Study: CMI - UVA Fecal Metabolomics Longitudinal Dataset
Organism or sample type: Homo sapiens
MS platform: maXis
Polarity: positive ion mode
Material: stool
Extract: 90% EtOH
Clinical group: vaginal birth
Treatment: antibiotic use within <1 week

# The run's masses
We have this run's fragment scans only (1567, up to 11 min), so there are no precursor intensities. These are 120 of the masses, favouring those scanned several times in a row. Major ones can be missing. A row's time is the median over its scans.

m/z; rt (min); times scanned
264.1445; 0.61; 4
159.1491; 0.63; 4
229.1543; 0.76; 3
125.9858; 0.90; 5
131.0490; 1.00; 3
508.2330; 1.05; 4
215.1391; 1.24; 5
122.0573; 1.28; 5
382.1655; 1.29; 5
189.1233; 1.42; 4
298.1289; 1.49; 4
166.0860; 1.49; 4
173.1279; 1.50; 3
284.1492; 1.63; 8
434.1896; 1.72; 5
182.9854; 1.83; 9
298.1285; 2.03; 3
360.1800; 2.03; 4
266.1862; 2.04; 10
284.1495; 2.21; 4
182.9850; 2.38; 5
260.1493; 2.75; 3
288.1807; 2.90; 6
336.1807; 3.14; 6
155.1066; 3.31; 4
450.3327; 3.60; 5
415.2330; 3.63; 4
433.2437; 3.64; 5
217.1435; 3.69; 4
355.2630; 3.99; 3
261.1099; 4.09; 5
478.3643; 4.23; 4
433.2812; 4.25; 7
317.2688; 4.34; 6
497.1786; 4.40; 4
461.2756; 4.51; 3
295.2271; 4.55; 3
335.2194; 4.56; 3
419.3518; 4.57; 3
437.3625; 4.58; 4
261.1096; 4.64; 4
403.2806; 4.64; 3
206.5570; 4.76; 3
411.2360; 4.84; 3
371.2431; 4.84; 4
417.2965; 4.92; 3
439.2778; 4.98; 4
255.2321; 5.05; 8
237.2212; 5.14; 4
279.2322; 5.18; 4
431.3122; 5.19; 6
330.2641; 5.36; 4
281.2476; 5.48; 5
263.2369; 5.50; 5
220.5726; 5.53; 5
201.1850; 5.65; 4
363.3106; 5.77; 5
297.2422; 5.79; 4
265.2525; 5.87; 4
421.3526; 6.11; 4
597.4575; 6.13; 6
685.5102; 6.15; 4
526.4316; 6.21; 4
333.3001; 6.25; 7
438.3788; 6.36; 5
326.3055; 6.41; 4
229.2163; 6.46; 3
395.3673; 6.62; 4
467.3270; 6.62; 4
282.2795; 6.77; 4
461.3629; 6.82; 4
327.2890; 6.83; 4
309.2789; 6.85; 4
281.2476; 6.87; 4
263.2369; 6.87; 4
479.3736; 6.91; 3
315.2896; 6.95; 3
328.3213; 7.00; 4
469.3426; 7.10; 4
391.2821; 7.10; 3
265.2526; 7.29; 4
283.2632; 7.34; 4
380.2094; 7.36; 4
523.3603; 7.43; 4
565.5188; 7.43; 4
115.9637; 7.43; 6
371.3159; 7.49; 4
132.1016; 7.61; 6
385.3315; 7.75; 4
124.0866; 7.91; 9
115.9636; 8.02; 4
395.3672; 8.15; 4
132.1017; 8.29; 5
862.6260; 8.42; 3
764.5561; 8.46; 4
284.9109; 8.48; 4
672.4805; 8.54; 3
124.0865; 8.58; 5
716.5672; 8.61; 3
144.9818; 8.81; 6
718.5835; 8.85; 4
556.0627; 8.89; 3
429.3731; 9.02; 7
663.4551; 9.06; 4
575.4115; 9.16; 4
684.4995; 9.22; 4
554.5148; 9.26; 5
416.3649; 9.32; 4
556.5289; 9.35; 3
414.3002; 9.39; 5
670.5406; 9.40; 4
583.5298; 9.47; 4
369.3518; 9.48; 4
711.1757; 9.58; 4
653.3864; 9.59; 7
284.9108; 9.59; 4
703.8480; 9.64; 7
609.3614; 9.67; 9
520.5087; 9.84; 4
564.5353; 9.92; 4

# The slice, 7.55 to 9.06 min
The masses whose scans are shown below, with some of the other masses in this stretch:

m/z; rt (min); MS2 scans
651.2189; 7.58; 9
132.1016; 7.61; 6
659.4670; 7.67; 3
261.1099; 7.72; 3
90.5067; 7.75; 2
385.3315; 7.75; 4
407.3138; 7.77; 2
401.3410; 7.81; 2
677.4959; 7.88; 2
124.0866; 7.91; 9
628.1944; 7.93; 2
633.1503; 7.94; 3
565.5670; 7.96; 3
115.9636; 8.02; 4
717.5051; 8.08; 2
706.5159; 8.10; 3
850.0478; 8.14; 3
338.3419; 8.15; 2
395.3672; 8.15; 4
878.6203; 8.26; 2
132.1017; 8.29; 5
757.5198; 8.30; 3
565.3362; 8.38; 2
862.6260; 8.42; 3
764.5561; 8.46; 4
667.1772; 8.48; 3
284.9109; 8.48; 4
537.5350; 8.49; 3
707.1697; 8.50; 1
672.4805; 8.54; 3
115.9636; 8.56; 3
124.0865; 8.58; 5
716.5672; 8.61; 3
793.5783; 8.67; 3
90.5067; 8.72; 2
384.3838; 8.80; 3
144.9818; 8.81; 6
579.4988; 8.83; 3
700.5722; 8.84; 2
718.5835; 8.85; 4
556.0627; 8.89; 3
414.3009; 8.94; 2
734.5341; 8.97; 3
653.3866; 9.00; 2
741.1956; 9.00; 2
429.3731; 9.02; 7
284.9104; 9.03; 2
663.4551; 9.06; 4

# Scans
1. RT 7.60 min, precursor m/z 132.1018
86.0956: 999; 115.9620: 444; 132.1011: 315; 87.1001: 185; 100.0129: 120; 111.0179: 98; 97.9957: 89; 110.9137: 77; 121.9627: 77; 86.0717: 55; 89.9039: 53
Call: Likely formula C6H13NO2 ([M+H]+, ion C6H14NO2+). Class: Carboxylic acids and derivatives.
Peak formulas, by exact mass:
  86.0956 C5H12N+ loss of CH2O2
  132.1011 precursor
Chance of each structure for C6H13NO2 [M+H]+:
  Leucine, CC(C)CC(N)C(=O)O 0.47
  Isoleucine, CCC(C)C(N)C(=O)O 0.10
  none of these 0.43

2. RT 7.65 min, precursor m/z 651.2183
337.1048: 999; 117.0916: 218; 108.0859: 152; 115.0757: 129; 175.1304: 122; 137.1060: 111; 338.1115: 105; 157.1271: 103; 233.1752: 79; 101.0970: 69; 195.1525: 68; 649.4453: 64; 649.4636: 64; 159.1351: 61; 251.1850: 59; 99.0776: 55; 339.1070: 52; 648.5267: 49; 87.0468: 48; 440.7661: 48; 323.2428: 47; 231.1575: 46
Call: Ion formula C36H36NaO10+; adduct and structure open.
Peak formulas, by exact mass:
  115.0757 C6H11O2+
  117.0916 C6H13O2+
  233.1752 C12H25O4+
  337.1048 C18H18NaO5+
  338.1115 C18H19NaO5+•

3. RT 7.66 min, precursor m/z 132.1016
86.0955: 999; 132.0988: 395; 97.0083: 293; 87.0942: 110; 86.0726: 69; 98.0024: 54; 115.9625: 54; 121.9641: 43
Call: Likely formula C6H13NO2 ([M+H]+, ion C6H14NO2+). Class: Carboxylic acids and derivatives. A better scan would help confirm this.
Peak formulas, by exact mass:
  86.0955 C5H12N+ loss of CH2O2
Chance of each structure for C6H13NO2 [M+H]+:
  Leucine, CC(C)CC(N)C(=O)O 0.47
  Isoleucine, CCC(C)C(N)C(=O)O 0.06
  none of these 0.47

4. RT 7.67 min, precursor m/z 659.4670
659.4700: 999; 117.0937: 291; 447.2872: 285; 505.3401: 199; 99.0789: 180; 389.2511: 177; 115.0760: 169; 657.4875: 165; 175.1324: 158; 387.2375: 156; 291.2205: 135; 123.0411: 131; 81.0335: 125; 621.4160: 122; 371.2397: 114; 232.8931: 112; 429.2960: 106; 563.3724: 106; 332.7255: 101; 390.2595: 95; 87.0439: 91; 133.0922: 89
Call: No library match. No confident formula. Small ions: 87.0439 C4H7O2+, 81.0335 C5H5O+.

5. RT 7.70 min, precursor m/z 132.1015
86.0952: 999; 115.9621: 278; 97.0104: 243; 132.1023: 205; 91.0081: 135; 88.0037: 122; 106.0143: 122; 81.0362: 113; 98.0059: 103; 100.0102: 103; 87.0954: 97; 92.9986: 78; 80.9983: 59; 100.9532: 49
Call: Ion formula C6H14NO2+; adduct and structure open. A better scan would help confirm this. Some main peaks are unassigned, so the spectrum may be mixed.

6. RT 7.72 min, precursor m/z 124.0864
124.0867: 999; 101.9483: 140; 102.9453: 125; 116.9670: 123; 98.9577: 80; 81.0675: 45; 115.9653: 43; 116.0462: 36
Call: Ion formula C6H10N3+; adduct and structure open. A better scan would help confirm this.

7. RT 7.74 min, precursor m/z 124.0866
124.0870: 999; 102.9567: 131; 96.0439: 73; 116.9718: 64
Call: Ion formula C6H10N3+; adduct and structure open. A better scan would help confirm this.

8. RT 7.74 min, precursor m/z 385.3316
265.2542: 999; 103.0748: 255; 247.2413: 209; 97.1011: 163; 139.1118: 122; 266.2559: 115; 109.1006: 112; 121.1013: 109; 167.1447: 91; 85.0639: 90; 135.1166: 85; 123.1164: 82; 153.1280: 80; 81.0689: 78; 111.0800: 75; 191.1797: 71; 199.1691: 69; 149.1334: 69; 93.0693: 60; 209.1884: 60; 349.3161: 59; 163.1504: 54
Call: Likely formula C23H44O4 ([M+H]+, ion C23H45O4+).

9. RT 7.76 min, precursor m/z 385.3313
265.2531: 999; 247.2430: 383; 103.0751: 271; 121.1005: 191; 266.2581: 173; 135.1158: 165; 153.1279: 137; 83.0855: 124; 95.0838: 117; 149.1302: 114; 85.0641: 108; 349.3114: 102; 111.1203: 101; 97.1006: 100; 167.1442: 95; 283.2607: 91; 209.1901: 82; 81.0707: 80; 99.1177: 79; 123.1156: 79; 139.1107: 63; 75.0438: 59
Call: Ion formula C23H45O4+; adduct and structure open. A better scan would help confirm this.

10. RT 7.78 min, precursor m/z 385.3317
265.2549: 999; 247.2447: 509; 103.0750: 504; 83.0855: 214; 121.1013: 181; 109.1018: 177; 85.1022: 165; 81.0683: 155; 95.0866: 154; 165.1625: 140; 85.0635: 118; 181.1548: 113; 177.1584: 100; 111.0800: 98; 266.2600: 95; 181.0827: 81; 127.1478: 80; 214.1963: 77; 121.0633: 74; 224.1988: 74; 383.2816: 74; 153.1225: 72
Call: Ion formula probably C23H45O4+.

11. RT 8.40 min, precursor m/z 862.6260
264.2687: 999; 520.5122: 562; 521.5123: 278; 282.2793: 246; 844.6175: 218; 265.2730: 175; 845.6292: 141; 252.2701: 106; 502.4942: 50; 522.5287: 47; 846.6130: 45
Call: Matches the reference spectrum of Hex2Cer 18:1;O2/16:0: C46H87NO13, ion [M+H]+. Belongs to dihexosylceramide.
Peak formulas, by exact mass:
  264.2687 C18H34N+
  282.2793 C18H36NO+

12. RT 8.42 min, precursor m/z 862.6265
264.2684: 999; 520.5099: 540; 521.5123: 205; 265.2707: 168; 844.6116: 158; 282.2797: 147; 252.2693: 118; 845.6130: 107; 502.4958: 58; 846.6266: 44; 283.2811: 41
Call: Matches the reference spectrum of Hex2Cer 18:1;O2/16:0: C46H87NO13, ion [M+H]+. Belongs to dihexosylceramide.
Peak formulas, by exact mass:
  264.2684 C18H34N+
  844.6116 C46H86NO12+ loss of H2O

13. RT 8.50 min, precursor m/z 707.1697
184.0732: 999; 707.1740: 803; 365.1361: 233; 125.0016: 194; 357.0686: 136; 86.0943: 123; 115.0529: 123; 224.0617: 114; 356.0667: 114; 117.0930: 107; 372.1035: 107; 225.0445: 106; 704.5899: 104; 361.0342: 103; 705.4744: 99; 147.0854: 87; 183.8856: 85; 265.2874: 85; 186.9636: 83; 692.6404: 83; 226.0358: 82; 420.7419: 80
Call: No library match. No confident formula.

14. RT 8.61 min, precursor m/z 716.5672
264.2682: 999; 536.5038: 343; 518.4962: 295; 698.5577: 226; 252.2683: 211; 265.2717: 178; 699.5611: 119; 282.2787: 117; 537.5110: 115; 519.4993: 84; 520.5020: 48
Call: Likely formula C40H77NO9 ([M+H]+, ion C40H78NO9+). Class: Sphingolipids.
Peak formulas, by exact mass:
  252.2683 C17H34N+
  264.2682 C18H34N+
  282.2787 C18H36NO+
  536.5038 C34H66NO3+

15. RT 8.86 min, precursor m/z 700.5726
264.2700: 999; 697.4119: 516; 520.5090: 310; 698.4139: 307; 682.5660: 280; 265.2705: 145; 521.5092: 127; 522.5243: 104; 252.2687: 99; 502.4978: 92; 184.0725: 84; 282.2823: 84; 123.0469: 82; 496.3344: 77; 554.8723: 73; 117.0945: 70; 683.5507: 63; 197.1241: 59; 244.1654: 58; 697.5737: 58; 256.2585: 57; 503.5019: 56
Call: Ion formula C40H78NO8+; adduct and structure open. A better scan would help confirm this.

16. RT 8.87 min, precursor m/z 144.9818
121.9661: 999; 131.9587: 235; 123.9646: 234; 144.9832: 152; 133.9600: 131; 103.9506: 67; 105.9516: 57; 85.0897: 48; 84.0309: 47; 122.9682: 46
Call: Reads as inorganic or metal-containing ion.

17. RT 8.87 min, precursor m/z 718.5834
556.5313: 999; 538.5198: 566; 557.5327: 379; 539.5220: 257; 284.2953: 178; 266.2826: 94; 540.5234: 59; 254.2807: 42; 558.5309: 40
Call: Ion formula C40H80NO9+; adduct and structure open.

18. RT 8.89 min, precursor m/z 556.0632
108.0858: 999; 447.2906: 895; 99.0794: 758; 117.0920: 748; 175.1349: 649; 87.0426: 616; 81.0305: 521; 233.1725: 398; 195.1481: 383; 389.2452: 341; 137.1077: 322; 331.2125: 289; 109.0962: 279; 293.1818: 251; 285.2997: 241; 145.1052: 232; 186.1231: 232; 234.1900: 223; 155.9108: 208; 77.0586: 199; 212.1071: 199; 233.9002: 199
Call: Ion formula probably C22H18Cl2F6N3O3+. A better scan would help confirm this. Some main peaks are unassigned, so the spectrum may be mixed.

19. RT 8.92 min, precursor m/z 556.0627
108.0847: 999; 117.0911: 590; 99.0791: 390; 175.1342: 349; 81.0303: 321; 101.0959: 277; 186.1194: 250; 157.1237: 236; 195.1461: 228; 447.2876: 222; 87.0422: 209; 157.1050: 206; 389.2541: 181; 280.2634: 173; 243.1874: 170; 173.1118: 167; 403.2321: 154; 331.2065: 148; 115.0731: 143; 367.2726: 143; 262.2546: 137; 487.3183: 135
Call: Ion formula probably C22H18Cl2F6N3O3+. A better scan would help confirm this. Some main peaks are unassigned, so the spectrum may be mixed.

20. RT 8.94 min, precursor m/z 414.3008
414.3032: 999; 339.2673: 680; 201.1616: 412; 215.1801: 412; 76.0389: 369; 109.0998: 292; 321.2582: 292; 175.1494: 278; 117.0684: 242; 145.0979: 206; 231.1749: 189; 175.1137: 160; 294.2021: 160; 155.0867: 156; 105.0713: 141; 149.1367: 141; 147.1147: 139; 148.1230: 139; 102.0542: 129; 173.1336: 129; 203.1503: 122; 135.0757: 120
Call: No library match. No confident formula. Precursor loses C2H5NO2 to 339.2673. Small ions: 76.0389 C2H6NO2+.

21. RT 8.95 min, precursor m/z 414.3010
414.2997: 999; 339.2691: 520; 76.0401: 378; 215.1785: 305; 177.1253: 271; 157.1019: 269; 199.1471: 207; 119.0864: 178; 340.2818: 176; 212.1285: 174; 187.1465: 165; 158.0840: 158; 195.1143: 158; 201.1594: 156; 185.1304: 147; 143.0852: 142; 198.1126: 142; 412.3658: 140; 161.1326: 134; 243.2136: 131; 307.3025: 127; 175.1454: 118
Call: Ion formula probably C26H40NO3+.

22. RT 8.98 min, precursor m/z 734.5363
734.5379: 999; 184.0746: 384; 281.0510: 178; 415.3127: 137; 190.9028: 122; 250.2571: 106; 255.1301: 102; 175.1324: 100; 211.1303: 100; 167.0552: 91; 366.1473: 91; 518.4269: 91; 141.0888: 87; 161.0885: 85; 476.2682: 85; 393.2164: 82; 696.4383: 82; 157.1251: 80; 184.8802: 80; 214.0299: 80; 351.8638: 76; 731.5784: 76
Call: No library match. No confident formula.

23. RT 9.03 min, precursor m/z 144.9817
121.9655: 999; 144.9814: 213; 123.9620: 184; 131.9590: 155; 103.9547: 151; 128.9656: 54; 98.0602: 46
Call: Reads as inorganic or metal-containing ion.

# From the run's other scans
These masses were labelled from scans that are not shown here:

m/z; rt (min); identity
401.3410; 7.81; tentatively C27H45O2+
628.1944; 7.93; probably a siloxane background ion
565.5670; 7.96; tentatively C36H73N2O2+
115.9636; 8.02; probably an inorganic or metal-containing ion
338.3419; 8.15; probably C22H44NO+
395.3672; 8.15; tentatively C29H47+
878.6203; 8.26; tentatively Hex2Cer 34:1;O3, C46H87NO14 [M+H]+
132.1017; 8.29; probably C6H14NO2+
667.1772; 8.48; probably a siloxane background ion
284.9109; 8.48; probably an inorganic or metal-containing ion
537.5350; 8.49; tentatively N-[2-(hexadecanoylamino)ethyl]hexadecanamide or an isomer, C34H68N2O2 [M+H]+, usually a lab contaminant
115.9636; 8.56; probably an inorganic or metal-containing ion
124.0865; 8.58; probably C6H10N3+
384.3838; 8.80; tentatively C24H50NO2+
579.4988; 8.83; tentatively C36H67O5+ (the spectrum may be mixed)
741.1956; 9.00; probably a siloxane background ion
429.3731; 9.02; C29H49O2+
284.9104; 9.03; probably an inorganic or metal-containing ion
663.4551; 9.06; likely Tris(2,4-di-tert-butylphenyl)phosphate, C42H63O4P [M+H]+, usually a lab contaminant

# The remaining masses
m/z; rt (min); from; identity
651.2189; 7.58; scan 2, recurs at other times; C36H36NaO10+ (perhaps background, or a peak's tail)
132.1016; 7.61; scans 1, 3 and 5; probably C6H13NO2 [M+H]+
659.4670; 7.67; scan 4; no label
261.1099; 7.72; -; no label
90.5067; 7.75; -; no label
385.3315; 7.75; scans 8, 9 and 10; probably C23H44O4 [M+H]+
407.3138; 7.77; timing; probably [M+Na]+ of the molecule that gives 385.3315 (C23H44O4)
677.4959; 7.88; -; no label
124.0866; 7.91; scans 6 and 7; probably C6H10N3+
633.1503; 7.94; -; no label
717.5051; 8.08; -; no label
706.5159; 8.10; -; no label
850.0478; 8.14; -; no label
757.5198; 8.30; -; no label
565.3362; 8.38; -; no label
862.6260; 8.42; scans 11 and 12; putatively Hex2Cer 18:1;O2/16:0, C46H87NO13 [M+H]+
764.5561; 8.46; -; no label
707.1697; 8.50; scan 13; no label
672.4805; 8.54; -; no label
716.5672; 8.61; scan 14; probably C40H77NO9 [M+H]+
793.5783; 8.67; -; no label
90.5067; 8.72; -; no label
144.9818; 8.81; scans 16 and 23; probably an inorganic or metal-containing ion
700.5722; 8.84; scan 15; probably C40H78NO8+
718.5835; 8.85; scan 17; probably C40H80NO9+
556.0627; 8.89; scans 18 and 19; tentatively C22H18Cl2F6N3O3+ (the spectrum may be mixed)
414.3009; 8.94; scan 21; tentatively C26H40NO3+
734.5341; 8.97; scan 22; no label
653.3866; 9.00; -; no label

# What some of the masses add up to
- At 7.75 min, 2 masses probably come from one molecule, C23H44O4: 385.3315 [M+H]+ and 407.3138 [M+Na]+.